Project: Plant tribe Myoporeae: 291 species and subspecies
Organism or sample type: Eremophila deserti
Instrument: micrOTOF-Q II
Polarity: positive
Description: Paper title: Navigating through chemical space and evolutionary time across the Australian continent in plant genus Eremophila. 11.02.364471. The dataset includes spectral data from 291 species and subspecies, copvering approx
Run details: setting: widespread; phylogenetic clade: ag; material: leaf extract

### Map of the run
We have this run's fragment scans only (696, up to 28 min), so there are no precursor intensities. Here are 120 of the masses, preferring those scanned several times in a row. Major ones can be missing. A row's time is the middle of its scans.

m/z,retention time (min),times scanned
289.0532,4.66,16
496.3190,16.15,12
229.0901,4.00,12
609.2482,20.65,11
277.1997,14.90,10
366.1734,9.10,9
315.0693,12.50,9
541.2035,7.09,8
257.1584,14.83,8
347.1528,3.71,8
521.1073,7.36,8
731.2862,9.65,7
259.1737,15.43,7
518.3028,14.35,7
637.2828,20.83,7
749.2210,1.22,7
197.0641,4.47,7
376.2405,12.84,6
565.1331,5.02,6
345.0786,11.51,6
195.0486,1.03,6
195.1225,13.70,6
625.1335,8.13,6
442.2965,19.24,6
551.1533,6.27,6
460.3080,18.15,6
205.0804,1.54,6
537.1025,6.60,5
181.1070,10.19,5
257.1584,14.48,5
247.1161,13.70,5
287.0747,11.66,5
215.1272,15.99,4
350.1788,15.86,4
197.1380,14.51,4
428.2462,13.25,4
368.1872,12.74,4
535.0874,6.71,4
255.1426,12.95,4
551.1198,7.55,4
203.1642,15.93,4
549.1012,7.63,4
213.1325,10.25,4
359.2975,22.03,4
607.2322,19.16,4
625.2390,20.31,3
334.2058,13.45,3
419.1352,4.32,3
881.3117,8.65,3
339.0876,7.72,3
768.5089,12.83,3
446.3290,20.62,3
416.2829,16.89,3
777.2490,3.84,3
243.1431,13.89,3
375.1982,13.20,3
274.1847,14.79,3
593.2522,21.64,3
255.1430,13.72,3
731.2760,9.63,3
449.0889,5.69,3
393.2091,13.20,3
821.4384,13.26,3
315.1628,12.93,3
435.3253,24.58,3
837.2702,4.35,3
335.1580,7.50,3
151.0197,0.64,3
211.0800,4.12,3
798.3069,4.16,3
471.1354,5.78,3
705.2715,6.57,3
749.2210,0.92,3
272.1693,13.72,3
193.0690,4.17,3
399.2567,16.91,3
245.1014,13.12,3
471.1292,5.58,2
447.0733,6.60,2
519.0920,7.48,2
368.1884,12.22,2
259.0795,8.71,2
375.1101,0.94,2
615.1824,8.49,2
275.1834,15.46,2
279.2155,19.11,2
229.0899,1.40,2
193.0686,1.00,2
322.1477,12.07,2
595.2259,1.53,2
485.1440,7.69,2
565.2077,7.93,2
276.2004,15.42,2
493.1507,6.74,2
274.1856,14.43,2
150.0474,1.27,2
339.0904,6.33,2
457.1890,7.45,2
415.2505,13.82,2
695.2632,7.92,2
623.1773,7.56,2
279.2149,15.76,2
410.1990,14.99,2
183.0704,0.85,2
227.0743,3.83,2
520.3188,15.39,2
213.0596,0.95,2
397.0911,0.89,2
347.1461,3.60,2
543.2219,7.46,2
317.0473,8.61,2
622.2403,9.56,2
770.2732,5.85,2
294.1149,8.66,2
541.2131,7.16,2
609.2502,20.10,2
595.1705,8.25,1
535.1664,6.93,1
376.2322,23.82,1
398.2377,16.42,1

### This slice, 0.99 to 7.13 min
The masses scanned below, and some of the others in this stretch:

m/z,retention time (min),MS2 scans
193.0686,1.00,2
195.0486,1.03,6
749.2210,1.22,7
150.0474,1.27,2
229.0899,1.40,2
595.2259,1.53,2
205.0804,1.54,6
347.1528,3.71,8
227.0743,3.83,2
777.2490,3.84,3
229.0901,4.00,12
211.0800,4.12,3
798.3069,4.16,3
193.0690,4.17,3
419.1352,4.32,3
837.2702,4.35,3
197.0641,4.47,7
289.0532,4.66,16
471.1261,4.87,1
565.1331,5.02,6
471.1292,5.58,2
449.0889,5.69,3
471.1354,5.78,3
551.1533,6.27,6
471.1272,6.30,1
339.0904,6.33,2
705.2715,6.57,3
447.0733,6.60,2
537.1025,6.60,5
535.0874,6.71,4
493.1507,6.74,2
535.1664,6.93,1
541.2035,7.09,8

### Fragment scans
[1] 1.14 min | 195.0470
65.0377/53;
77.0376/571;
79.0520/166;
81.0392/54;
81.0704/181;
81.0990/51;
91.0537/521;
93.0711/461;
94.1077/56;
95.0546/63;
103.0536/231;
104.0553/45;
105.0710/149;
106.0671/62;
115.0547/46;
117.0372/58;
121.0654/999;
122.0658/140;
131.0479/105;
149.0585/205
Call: Ion formula probably C10H11O2S+.
Peak formulas, by exact mass:
65.0377 C5H5+
77.0376 C6H5+
81.0704 C6H9+
91.0537 C7H7+
93.0711 C7H9+
103.0536 C8H7+ (loss of C2H4O2S)
105.0710 C8H9+ (loss of C2H2O2S)
115.0547 C9H7+ (loss of CH4O2S)
121.0654 C8H9O+ (loss of C2H2OS)
131.0479 C9H7O+ (loss of CH4OS)
149.0585 C9H9O2+ (loss of CH2S)

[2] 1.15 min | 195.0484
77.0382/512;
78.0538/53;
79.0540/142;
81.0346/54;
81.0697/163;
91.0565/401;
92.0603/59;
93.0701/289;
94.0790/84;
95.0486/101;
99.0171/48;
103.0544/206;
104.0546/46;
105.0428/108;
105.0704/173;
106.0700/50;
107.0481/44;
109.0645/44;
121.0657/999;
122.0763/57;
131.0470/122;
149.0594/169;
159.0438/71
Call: Ion formula probably C10H11O2S+.
Peak formulas, by exact mass:
77.0382 C6H5+
79.0540 C6H7+
81.0346 C5H5O+
81.0697 C6H9+
93.0701 C7H9+
95.0486 C6H7O+ (loss of C4H4OS)
103.0544 C8H7+ (loss of C2H4O2S)
105.0704 C8H9+ (loss of C2H2O2S)
107.0481 C7H7O+ (loss of C3H4OS)
109.0645 C7H9O+ (loss of C3H2OS)
121.0657 C8H9O+ (loss of C2H2OS)
149.0594 C9H9O2+ (loss of CH2S)
159.0438 C10H7O2+

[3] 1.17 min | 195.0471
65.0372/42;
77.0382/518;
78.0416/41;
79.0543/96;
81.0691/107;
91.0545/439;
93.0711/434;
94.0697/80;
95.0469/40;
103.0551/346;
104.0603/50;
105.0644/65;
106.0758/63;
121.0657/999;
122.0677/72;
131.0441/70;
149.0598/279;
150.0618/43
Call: Ion formula probably C10H11O2S+.
Peak formulas, by exact mass:
65.0372 C5H5+
77.0382 C6H5+
79.0543 C6H7+
81.0691 C6H9+
91.0545 C7H7+
93.0711 C7H9+
103.0551 C8H7+ (loss of C2H4O2S)
121.0657 C8H9O+ (loss of C2H2OS)
149.0598 C9H9O2+ (loss of CH2S)

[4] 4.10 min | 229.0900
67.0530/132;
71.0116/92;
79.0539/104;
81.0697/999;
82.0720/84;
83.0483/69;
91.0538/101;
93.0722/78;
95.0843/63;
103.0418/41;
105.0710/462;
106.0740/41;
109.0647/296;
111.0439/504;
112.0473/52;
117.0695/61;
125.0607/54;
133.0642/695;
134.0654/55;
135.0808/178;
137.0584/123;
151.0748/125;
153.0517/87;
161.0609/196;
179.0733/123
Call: Ion formula probably C11H17O3S+. Another ion of the same compound would help confirm this.
Peak formulas, by exact mass:
67.0530 C5H7+
71.0116 C3H3O2+
79.0539 C6H7+
81.0697 C6H9+
83.0483 C5H7O+
91.0538 C7H7+
95.0843 C7H11+
105.0710 C8H9+
109.0647 C7H9O+
111.0439 C6H7O2+
117.0695 C9H9+
125.0607 C7H9O2+
133.0642 C9H9O+
135.0808 C9H11O+ (loss of C2H6O2S)
137.0584 C8H9O2+ (loss of C3H8OS)
151.0748 C9H11O2+ (loss of C2H6OS)
161.0609 C10H9O2+
179.0733 C7H15O3S+ (loss of C4H2)

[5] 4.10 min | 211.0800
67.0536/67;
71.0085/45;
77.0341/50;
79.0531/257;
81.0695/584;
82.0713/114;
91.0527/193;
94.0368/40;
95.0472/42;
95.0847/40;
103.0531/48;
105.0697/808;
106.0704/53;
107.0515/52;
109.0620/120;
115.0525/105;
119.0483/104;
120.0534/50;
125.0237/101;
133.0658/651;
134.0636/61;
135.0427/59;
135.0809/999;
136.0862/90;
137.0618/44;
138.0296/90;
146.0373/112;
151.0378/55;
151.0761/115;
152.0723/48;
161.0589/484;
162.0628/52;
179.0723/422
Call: Ion formula probably C11H15O2S+.
Peak formulas, by exact mass:
67.0536 C5H7+
79.0531 C6H7+
81.0695 C6H9+
91.0527 C7H7+
95.0472 C6H7O+
95.0847 C7H11+
103.0531 C8H7+
105.0697 C8H9+
107.0515 C4H11OS+
115.0525 C9H7+
119.0483 C8H7O+ (loss of C3H8OS)
133.0658 C9H9O+ (loss of C2H6OS)
135.0427 C8H7O2+ (loss of C3H8S)
135.0809 C9H11O+ (loss of C2H4OS)
151.0761 C9H11O2+ (loss of C2H4S)
161.0589 C10H9O2+

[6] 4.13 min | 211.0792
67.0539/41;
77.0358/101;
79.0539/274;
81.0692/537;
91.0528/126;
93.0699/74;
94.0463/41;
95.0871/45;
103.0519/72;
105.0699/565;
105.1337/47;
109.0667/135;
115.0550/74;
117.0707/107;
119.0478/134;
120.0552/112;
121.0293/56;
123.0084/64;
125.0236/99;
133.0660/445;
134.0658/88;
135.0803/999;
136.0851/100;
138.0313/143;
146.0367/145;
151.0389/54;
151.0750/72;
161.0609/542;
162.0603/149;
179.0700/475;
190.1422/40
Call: Ion formula probably C11H15O2S+.
Peak formulas, by exact mass:
67.0539 C5H7+
79.0539 C6H7+
81.0692 C6H9+
91.0528 C7H7+
93.0699 C7H9+
95.0871 C7H11+
105.0699 C8H9+
115.0550 C9H7+
117.0707 C9H9+ (loss of C2H6O2S)
119.0478 C8H7O+ (loss of C3H8OS)
121.0293 C7H5O2+ (loss of C4H10S)
133.0660 C9H9O+ (loss of C2H6OS)
135.0803 C9H11O+ (loss of C2H4OS)
151.0750 C9H11O2+ (loss of C2H4S)
161.0609 C10H9O2+

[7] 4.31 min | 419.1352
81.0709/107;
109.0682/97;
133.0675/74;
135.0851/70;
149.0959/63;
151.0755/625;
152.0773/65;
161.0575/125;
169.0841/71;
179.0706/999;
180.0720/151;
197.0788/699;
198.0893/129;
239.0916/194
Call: Ion formula probably C21H23O9+.
Peak formulas, by exact mass:
81.0709 C6H9+
149.0959 C10H13O+
151.0755 C9H11O2+
169.0841 C9H13O3+
179.0706 C10H11O3+
197.0788 C10H13O4+
239.0916 C12H15O5+

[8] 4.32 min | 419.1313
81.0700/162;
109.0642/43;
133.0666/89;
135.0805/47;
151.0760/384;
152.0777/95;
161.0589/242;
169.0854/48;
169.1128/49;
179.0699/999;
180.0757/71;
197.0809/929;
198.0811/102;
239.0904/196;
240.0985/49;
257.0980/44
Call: Ion formula probably C21H23O9+.
Peak formulas, by exact mass:
81.0700 C6H9+
109.0642 C7H9O+
135.0805 C9H11O+
151.0760 C9H11O2+
161.0589 C10H9O2+
169.0854 C9H13O3+
179.0699 C10H11O3+
197.0809 C10H13O4+
239.0904 C12H15O5+
257.0980 C19H13O+

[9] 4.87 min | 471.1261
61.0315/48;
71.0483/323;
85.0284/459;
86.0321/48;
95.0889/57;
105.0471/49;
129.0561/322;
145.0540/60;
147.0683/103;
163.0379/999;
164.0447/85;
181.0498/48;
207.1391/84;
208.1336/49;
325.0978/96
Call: Reads as metal adduct ion.

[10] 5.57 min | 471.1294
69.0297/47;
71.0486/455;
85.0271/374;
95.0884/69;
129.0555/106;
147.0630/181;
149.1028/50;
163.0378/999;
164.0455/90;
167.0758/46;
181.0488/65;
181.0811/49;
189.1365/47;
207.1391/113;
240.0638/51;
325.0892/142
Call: Reads as metal adduct ion.

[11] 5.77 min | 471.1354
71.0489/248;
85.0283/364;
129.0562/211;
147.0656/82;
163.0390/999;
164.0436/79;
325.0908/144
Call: Reads as metal adduct ion.

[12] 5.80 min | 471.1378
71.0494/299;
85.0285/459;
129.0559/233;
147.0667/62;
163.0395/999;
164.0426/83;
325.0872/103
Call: Reads as metal adduct ion.

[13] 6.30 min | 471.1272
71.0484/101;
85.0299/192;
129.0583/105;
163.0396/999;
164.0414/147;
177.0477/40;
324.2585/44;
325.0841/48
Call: Reads as metal adduct ion.

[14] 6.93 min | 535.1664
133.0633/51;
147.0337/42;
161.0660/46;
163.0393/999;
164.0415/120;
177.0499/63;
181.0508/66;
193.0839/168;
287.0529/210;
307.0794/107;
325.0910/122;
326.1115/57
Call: Ion formula probably C22H31O15+.
Possible structures for C22H30O15 [M+H]+ (probability):
O=C(C=Cc1ccc(O)c(O)c1)OCC1OC(OCC(O)C(O)C(O)C(O)C(=O)CO)C(O)C(O)C1O (in silico) 0.10
something else 0.90
Peak formulas, by exact mass:
133.0633 C9H9O+
163.0393 C9H7O3+
181.0508 C9H9O4+
193.0839 C11H13O3+
287.0529 C15H11O6+
307.0794 C15H15O7+
325.0910 C15H17O8+

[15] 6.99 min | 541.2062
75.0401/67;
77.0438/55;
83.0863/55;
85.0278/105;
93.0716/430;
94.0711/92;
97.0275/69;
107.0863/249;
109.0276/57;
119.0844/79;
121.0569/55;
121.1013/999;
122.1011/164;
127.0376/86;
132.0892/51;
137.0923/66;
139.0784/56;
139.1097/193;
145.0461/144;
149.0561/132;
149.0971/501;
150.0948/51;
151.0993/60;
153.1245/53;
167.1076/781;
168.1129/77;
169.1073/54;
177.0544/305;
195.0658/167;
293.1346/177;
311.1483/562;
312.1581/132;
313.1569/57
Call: Ion formula probably C22H37O15+. Another ion of the same compound would help confirm this.
Peak formulas, by exact mass:
83.0863 C6H11+
85.0278 C4H5O2+
93.0716 C7H9+
97.0275 C5H5O2+
107.0863 C8H11+
109.0276 C6H5O2+
119.0844 C9H11+
121.1013 C9H13+
127.0376 C6H7O3+
139.1097 C9H15O+
149.0971 C10H13O+
167.1076 C10H15O2+
177.0544 C10H9O3+
195.0658 C10H11O4+
293.1346 C16H21O5+
311.1483 C16H23O6+

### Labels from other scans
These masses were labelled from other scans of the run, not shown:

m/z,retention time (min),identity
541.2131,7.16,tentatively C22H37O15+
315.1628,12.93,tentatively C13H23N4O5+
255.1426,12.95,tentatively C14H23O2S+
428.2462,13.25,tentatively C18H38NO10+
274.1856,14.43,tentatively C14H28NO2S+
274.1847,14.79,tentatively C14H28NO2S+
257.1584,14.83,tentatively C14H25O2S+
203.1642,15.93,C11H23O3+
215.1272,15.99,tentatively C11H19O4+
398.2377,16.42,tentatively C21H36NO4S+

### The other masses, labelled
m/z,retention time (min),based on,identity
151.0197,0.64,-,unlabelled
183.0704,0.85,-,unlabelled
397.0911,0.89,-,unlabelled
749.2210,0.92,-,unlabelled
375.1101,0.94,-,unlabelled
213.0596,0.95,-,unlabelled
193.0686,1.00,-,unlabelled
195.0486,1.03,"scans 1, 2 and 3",tentatively C10H11O2S+
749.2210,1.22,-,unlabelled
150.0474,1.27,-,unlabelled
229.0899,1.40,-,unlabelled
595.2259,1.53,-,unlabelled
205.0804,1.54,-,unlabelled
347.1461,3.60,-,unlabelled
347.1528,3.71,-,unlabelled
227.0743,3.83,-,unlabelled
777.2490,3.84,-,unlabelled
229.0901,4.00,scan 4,tentatively C11H17O3S+
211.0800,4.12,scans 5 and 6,tentatively C11H15O2S+
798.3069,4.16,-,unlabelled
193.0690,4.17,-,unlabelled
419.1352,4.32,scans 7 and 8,tentatively C21H23O9+
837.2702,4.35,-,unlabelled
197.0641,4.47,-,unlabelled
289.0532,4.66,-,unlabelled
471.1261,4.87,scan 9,probably a metal adduct ion
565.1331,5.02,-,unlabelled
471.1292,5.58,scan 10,probably a metal adduct ion
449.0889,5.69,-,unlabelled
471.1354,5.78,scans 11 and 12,probably a metal adduct ion
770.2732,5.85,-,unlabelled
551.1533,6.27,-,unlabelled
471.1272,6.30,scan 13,probably a metal adduct ion
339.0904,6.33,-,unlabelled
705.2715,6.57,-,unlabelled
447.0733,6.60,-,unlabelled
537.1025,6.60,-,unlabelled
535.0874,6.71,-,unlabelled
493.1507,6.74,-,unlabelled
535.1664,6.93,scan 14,tentatively C22H31O15+
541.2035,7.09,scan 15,tentatively C22H37O15+
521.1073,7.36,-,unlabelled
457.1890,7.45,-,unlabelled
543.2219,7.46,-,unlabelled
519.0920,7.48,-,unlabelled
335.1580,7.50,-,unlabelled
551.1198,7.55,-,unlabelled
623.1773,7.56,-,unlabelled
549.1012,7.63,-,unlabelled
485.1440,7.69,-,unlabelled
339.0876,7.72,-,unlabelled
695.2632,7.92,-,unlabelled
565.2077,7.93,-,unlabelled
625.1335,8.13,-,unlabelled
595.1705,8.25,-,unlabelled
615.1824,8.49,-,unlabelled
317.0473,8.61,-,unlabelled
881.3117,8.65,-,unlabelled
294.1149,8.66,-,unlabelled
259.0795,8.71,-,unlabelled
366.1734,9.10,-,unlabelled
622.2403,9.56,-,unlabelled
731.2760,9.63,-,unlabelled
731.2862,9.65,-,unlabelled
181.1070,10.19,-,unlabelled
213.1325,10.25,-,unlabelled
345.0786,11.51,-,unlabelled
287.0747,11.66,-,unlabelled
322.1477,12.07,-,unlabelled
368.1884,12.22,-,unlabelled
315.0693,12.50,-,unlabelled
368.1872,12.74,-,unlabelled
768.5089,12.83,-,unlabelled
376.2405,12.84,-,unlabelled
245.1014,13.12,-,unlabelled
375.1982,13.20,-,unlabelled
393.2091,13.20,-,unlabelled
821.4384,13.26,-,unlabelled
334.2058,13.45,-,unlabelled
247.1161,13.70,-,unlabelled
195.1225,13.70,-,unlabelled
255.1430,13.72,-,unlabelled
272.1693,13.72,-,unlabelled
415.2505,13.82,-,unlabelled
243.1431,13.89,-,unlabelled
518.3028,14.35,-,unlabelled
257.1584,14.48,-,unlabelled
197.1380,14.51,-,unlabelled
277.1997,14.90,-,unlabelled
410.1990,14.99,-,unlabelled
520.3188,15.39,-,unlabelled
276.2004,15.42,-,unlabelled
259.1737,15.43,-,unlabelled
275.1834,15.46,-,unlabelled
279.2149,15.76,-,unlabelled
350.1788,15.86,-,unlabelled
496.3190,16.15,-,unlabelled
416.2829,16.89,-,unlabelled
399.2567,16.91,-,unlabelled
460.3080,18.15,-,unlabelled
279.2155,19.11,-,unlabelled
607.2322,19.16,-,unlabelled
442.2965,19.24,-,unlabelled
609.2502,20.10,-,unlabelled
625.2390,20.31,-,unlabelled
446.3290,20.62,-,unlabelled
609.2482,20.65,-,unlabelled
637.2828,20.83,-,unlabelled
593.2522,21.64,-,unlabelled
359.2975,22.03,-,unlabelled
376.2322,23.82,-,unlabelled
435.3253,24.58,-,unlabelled